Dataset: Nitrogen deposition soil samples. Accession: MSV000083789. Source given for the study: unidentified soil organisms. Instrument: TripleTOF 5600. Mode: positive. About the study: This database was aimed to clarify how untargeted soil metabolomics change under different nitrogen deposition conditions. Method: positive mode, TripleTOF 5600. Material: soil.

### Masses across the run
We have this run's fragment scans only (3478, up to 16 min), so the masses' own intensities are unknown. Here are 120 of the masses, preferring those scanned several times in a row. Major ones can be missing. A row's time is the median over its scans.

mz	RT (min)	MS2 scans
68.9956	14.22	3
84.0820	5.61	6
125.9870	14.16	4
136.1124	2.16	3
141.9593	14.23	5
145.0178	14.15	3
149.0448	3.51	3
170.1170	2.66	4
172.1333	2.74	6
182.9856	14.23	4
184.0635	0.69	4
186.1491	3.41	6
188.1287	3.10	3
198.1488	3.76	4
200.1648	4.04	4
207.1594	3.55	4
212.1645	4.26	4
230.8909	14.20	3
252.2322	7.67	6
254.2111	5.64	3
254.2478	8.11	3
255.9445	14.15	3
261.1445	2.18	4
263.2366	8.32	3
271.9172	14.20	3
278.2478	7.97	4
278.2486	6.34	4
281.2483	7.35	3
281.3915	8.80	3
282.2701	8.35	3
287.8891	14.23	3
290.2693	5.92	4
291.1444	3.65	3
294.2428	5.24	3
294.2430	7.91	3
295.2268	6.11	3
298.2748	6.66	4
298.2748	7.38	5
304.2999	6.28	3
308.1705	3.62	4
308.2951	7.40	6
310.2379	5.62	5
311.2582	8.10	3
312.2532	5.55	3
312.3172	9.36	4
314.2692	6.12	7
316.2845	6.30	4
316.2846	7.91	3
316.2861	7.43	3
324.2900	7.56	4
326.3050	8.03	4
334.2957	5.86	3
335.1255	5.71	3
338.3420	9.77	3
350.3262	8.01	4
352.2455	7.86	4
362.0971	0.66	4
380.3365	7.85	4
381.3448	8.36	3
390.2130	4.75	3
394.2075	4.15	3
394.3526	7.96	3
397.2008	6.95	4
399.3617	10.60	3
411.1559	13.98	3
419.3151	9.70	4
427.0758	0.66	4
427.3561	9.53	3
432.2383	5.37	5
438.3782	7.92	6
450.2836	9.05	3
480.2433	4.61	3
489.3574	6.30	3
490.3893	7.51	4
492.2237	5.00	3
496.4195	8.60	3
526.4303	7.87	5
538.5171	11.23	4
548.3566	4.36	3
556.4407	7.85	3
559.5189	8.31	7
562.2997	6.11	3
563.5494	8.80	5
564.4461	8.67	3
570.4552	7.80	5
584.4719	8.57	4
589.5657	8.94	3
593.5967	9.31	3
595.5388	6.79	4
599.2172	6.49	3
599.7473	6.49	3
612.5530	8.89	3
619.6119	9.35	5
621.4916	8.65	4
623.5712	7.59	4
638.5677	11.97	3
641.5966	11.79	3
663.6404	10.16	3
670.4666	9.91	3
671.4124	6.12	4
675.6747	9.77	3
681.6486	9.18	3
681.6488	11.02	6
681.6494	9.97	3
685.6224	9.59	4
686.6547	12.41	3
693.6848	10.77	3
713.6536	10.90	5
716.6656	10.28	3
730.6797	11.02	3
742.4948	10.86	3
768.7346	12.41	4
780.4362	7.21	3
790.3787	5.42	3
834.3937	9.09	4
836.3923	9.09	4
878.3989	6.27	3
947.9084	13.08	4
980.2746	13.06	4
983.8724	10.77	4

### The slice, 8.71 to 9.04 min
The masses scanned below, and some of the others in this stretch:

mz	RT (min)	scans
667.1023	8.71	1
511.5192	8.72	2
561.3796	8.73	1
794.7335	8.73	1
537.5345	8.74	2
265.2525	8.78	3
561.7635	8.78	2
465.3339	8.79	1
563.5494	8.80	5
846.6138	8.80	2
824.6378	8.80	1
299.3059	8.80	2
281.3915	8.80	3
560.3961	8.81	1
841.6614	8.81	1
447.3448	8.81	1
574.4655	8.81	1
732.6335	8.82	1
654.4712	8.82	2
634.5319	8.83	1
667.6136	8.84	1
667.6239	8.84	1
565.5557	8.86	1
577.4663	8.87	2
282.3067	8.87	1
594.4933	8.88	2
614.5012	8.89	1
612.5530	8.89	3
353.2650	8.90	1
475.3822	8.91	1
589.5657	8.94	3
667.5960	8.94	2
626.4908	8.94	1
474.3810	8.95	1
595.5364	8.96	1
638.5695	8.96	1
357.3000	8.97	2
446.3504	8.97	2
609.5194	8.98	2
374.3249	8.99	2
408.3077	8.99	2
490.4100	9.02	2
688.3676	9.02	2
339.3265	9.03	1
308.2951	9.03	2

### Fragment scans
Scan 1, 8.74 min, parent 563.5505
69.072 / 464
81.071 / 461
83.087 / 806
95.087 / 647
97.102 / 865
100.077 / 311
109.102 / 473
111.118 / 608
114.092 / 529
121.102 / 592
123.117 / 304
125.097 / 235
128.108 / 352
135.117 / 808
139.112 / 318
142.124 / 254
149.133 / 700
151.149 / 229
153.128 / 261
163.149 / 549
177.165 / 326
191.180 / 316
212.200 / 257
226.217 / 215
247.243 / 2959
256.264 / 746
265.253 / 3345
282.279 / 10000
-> Composition C36H71N2O2+; not identified further. Class: Fatty Acyls.
Annotated peaks:
- 81.071 C6H9+
- 95.087 C7H11+
- 97.102 C7H13+
- 109.102 C8H13+
- 111.118 C8H15+
- 114.092 C6H12NO+
- 121.102 C9H13+
- 135.117 C10H15+
- 149.133 C11H17+
- 163.149 C12H19+
- 247.243 C18H31+
- 256.264 C16H34NO+
- 265.253 C18H33O+
- 282.279 C18H36NO+

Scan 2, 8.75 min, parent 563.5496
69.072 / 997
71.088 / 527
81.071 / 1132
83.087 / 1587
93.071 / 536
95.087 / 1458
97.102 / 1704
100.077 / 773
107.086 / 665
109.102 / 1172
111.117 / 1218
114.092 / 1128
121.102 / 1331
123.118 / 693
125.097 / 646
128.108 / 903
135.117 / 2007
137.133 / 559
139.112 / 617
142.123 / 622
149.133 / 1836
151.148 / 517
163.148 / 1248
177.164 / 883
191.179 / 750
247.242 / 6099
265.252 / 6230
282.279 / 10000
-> Composition C36H71N2O2+; not identified further. Class: Fatty Acyls.
Annotated peaks:
- 81.071 C6H9+
- 83.087 C6H11+
- 93.071 C7H9+
- 95.087 C7H11+
- 97.102 C7H13+
- 100.077 C5H10NO+
- 107.086 C8H11+
- 109.102 C8H13+
- 111.117 C8H15+
- 114.092 C6H12NO+
- 121.102 C9H13+
- 123.118 C9H15+
- 125.097 C8H13O+
- 128.108 C7H14NO+
- 135.117 C10H15+
- 137.133 C10H17+
- 139.112 C9H15O+
- 142.123 C8H16NO+
- 149.133 C11H17+
- 151.148 C11H19+
- 163.148 C12H19+
- 177.164 C13H21+
- 191.179 C14H23+
- 247.242 C18H31+
- 265.252 C18H33O+
- 282.279 C18H36NO+

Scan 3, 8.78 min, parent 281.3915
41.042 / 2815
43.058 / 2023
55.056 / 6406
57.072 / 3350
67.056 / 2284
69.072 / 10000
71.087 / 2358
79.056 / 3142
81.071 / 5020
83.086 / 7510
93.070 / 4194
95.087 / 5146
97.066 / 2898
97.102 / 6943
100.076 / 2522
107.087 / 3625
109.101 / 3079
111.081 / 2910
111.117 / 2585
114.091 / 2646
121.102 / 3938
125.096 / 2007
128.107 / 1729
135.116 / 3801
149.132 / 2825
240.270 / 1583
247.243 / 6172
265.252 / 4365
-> Small ions: 81.071 C6H9+, 79.056 C6H7+, 71.087 C5H11+, 67.056 C5H7+.

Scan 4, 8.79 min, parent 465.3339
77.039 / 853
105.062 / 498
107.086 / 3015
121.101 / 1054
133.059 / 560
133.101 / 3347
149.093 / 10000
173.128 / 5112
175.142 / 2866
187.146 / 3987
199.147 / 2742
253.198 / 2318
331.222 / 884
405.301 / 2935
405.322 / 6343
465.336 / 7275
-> Small ions: 107.086 C8H11+, 77.039 C6H5+. Candidate ion formulas, none certain: C26H45N2O5+, score 0.27.

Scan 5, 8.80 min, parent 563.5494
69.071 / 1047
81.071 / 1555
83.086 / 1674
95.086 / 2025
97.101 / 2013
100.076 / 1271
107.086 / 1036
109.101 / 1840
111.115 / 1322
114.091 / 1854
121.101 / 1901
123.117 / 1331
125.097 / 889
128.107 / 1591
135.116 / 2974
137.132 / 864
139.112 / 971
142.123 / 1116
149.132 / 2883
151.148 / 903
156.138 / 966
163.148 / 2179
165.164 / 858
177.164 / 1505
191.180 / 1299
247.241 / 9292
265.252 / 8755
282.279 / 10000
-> Composition C36H71N2O2+; not identified further. Class: Fatty Acyls.
Annotated peaks:
- 69.071 C5H9+
- 81.071 C6H9+
- 83.086 C6H11+
- 95.086 C7H11+
- 97.101 C7H13+
- 100.076 C5H10NO+
- 107.086 C8H11+
- 109.101 C8H13+
- 114.091 C6H12NO+
- 121.101 C9H13+
- 123.117 C9H15+
- 125.097 C8H13O+
- 128.107 C7H14NO+
- 135.116 C10H15+
- 137.132 C10H17+
- 139.112 C9H15O+
- 142.123 C8H16NO+
- 149.132 C11H17+
- 151.148 C11H19+
- 156.138 C9H18NO+
- 163.148 C12H19+
- 165.164 C12H21+
- 177.164 C13H21+
- 191.180 C14H23+
- 247.241 C18H31+
- 265.252 C18H33O+
- 282.279 C18H36NO+

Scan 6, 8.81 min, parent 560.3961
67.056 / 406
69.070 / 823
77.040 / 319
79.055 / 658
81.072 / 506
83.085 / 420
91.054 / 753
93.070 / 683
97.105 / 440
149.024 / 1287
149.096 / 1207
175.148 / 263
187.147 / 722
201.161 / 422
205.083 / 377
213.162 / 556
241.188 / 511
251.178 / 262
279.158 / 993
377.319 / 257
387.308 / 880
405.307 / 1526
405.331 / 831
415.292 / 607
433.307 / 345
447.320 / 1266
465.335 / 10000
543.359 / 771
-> Ion formula probably C33H54NO6+.
Annotated peaks:
- 69.070 C5H9+
- 79.055 C6H7+
- 83.085 C6H11+
- 91.054 C7H7+
- 93.070 C7H9+
- 149.024 C8H5O3+
- 149.096 C10H13O+
- 187.147 C14H19+
- 213.162 C16H21+
- 279.158 C16H23O4+
- 387.308 C22H43O5+
- 465.335 C31H45O3+

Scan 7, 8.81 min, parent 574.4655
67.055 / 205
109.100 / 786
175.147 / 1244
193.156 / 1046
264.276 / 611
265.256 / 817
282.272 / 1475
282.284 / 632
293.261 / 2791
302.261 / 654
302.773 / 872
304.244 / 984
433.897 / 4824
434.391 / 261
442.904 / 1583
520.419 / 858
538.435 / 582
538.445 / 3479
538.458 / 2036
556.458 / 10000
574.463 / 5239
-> Ion formula probably C32H64NO7+.
Annotated peaks:
- 109.100 C8H13+
- 175.147 C13H19+
- 520.419 C28H58NO7+ (loss of C4H6)
- 538.445 C32H60NO5+ (loss of 2 H2O)
- 556.458 C32H62NO6+ (loss of H2O)
- 574.463 C32H64NO7+ precursor
Candidates for C32H63NO7 [M+H]+, with the chance of each:
- CC(CCCCCCCCCCCCCCCCCCCC(O)CC(=O)NCCO)OC1OC(C)C(O)CC1O: 27%
- CC(CCCCCCCCCCCCCCCCCCC(O)C(C)C(=O)NCCO)OC1OC(C)C(O)CC1O: 8%
- CC1OC(OCCCCCCCCCCCCCCCCCCCCCC(O)CC(=O)NCCO)C(O)CC1O (in silico): 3%
- something else: 62%

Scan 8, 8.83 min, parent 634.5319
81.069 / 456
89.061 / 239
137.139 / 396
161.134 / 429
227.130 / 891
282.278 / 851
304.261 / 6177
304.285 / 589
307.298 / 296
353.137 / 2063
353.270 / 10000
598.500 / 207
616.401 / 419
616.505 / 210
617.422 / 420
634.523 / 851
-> Ion formula probably C37H73NNaO5+. Another ion of the same compound would help confirm this.
Annotated peaks:
- 161.134 C12H17+
- 227.130 C12H19O4+
- 282.278 C18H36NO+
- 304.285 C17H38NO3+

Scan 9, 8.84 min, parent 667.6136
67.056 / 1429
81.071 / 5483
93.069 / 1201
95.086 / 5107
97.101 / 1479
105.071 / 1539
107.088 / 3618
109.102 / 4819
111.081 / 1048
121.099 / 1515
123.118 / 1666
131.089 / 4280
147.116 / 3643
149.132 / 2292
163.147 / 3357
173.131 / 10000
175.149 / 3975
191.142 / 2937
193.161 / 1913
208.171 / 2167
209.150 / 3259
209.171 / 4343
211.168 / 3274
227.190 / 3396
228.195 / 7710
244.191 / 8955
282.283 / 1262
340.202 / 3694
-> Small ions: 123.118 C9H15+, 109.102 C8H13+, 97.101 C7H13+, 95.086 C7H11+, 81.071 C6H9+, 67.056 C5H7+.

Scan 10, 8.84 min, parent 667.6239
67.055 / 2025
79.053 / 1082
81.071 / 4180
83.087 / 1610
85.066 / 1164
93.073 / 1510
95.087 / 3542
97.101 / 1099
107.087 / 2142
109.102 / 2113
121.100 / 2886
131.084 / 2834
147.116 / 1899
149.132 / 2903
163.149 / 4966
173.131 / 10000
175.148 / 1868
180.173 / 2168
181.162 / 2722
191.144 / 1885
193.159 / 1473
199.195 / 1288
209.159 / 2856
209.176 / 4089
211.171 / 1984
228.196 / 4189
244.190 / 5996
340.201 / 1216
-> Small ions: 163.149 C12H19+, 109.102 C8H13+, 107.087 C8H11+, 97.101 C7H13+, 95.087 C7H11+, 81.071 C6H9+, 67.055 C5H7+.

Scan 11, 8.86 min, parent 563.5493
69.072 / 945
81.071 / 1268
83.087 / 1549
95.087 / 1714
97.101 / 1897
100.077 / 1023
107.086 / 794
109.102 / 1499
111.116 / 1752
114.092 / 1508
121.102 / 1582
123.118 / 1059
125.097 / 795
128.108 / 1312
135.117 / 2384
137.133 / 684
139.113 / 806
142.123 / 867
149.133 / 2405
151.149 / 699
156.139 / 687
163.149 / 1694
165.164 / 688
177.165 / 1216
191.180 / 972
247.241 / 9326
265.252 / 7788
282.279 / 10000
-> Composition C36H71N2O2+; not identified further. Class: Fatty Acyls.
Annotated peaks:
- 81.071 C6H9+
- 83.087 C6H11+
- 95.087 C7H11+
- 97.101 C7H13+
- 100.077 C5H10NO+
- 107.086 C8H11+
- 109.102 C8H13+
- 111.116 C8H15+
- 114.092 C6H12NO+
- 121.102 C9H13+
- 123.118 C9H15+
- 125.097 C8H13O+
- 128.108 C7H14NO+
- 135.117 C10H15+
- 137.133 C10H17+
- 139.113 C9H15O+
- 142.123 C8H16NO+
- 149.133 C11H17+
- 151.149 C11H19+
- 156.139 C9H18NO+
- 163.149 C12H19+
- 165.164 C12H21+
- 177.165 C13H21+
- 191.180 C14H23+
- 247.241 C18H31+
- 265.252 C18H33O+
- 282.279 C18H36NO+

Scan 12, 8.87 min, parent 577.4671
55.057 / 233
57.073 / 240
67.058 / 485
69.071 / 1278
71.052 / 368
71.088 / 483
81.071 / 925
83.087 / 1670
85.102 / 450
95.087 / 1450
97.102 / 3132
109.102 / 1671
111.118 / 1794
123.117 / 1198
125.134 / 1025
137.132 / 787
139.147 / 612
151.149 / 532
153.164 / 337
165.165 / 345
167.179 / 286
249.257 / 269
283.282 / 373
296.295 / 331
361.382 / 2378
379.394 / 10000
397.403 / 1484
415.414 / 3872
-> [M+H]+ of C32H64O8; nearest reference CC(O)CCCCCCCCCCCCCCCCCCCCCC(O)CCOC1OC(CO)C(O)C(O)C1O, or a close isomer. Chain isomers are possible.
Annotated peaks:
- 95.087 C7H11+
- 97.102 C7H13+
- 109.102 C8H13+
- 111.118 C8H15+
- 123.117 C9H15+
- 125.134 C9H17+
- 137.132 C10H17+
- 139.147 C10H19+
- 151.149 C11H19+
- 153.164 C11H21+
- 165.165 C12H21+
- 167.179 C12H23+
- 249.257 C18H33+
- 379.394 C26H51O+

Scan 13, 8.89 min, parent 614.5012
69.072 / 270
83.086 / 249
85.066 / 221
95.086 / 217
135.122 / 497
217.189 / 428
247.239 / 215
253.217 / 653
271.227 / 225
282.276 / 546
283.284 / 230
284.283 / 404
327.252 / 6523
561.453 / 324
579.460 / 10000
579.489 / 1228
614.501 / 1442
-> C35H68NO7+; most likely C35H64O7 as [M+NH4]+. No structure assigned.
Annotated peaks:
- 253.217 C16H29O2+
- 327.252 C19H35O4+
- 579.460 C35H63O6+ (loss of H2O + NH3)
- 614.501 C35H68NO7+ precursor

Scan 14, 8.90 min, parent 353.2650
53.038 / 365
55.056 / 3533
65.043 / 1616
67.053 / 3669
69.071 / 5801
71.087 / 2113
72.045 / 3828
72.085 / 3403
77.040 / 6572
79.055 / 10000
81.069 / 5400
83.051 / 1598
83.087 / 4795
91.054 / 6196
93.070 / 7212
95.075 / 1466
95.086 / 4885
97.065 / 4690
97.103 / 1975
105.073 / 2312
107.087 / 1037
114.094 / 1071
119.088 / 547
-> Small ions: 107.087 C8H11+, 97.103 C7H13+, 95.086 C7H11+, 93.070 C7H9+, 83.087 C6H11+, 83.051 C5H7O+, 79.055 C6H7+, 72.045 C3H6NO+, 71.087 C5H11+, 69.071 C5H9+, 55.056 C4H7+.

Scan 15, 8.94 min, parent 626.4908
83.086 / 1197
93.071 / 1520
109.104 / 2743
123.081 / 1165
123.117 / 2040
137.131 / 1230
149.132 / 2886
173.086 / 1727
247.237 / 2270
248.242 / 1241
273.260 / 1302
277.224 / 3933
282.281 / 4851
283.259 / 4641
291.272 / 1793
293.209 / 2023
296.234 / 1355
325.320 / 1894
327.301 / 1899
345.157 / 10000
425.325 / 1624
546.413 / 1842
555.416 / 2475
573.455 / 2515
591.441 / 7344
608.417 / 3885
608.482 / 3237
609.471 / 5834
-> Precursor loses H2O to 608.482. Small ions: 93.071 C7H9+, 83.086 C6H11+.

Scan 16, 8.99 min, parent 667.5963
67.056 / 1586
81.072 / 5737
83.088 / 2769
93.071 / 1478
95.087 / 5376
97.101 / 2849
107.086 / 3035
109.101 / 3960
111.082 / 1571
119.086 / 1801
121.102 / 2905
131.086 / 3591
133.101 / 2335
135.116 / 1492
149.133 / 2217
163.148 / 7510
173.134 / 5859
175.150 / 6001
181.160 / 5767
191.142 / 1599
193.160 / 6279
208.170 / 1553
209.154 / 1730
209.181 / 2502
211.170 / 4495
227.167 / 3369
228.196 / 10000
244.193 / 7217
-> Small ions: 149.133 C11H17+, 121.102 C9H13+, 111.082 C7H11O+, 107.086 C8H11+, 97.101 C7H13+, 95.087 C7H11+, 93.071 C7H9+. Candidate ion formulas, none certain: C40H79N2O5+, score 0.25.

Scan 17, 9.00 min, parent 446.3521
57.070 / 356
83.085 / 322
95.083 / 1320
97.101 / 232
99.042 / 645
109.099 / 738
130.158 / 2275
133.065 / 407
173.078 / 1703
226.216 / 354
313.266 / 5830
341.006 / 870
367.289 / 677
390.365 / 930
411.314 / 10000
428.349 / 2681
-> Ion formula probably C24H48NO6+. Class: Glycerolipids. A better scan would help confirm this.
Annotated peaks:
- 133.065 C9H9O+
- 411.314 C24H43O5+ (loss of H2O + NH3)

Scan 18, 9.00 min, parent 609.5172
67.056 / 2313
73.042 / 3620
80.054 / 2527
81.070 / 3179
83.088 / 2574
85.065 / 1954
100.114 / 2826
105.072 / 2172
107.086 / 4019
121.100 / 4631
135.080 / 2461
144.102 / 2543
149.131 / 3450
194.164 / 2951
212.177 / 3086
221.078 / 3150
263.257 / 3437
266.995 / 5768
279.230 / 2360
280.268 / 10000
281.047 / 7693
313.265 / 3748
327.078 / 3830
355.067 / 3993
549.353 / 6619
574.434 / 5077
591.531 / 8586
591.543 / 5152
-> Small ions: 107.086 C8H11+, 100.114 C6H14N+, 81.070 C6H9+.

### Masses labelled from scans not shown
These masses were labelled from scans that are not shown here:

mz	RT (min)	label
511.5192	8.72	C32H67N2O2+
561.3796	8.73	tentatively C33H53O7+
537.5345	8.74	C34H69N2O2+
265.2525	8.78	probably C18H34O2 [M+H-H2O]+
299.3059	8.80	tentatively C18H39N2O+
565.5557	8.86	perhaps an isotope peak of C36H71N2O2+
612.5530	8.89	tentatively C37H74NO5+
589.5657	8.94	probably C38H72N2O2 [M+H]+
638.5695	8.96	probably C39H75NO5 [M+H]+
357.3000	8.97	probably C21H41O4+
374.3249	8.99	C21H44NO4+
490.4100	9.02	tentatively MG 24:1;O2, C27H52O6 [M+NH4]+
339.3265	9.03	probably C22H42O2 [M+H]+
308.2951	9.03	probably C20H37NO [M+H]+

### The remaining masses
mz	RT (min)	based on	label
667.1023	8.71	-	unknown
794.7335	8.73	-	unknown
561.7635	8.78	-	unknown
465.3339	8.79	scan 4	unknown
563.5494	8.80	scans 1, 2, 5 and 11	C36H71N2O2+
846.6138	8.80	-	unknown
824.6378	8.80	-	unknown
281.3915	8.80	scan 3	unknown
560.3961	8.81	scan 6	tentatively C33H54NO6+
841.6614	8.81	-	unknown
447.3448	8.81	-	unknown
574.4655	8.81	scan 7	tentatively C32H64NO7+
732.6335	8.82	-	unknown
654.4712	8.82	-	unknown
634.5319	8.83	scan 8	tentatively C37H73NNaO5+
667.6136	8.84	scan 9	unknown
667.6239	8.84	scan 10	unknown
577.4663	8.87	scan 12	tentatively CC(O)CCCCCCCCCCCCCCCCCCCCCC(O)CCOC1OC(CO)C(O)C(O)C1O or an isomer, C32H64O8 [M+H]+
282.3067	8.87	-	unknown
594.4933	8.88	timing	probably [M+NH4]+ of the molecule that gives 577.4663 (C32H64O8)
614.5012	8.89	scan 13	probably C35H64O7 [M+NH4]+
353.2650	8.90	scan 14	unknown
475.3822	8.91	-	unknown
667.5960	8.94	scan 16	unknown
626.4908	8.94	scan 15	unknown
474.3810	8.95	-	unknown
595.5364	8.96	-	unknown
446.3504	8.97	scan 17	tentatively C24H48NO6+
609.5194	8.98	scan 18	unknown
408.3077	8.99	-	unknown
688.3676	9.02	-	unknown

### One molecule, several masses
- At 8.87 min, 2 masses probably come from one molecule, tentatively CC(O)CCCCCCCCCCCCCCCCCCCCCC(O)CCOC1OC(CO)C(O)C(O)C1O or an isomer (C32H64O8): 577.4663 [M+H]+ and 594.4933 [M+NH4]+.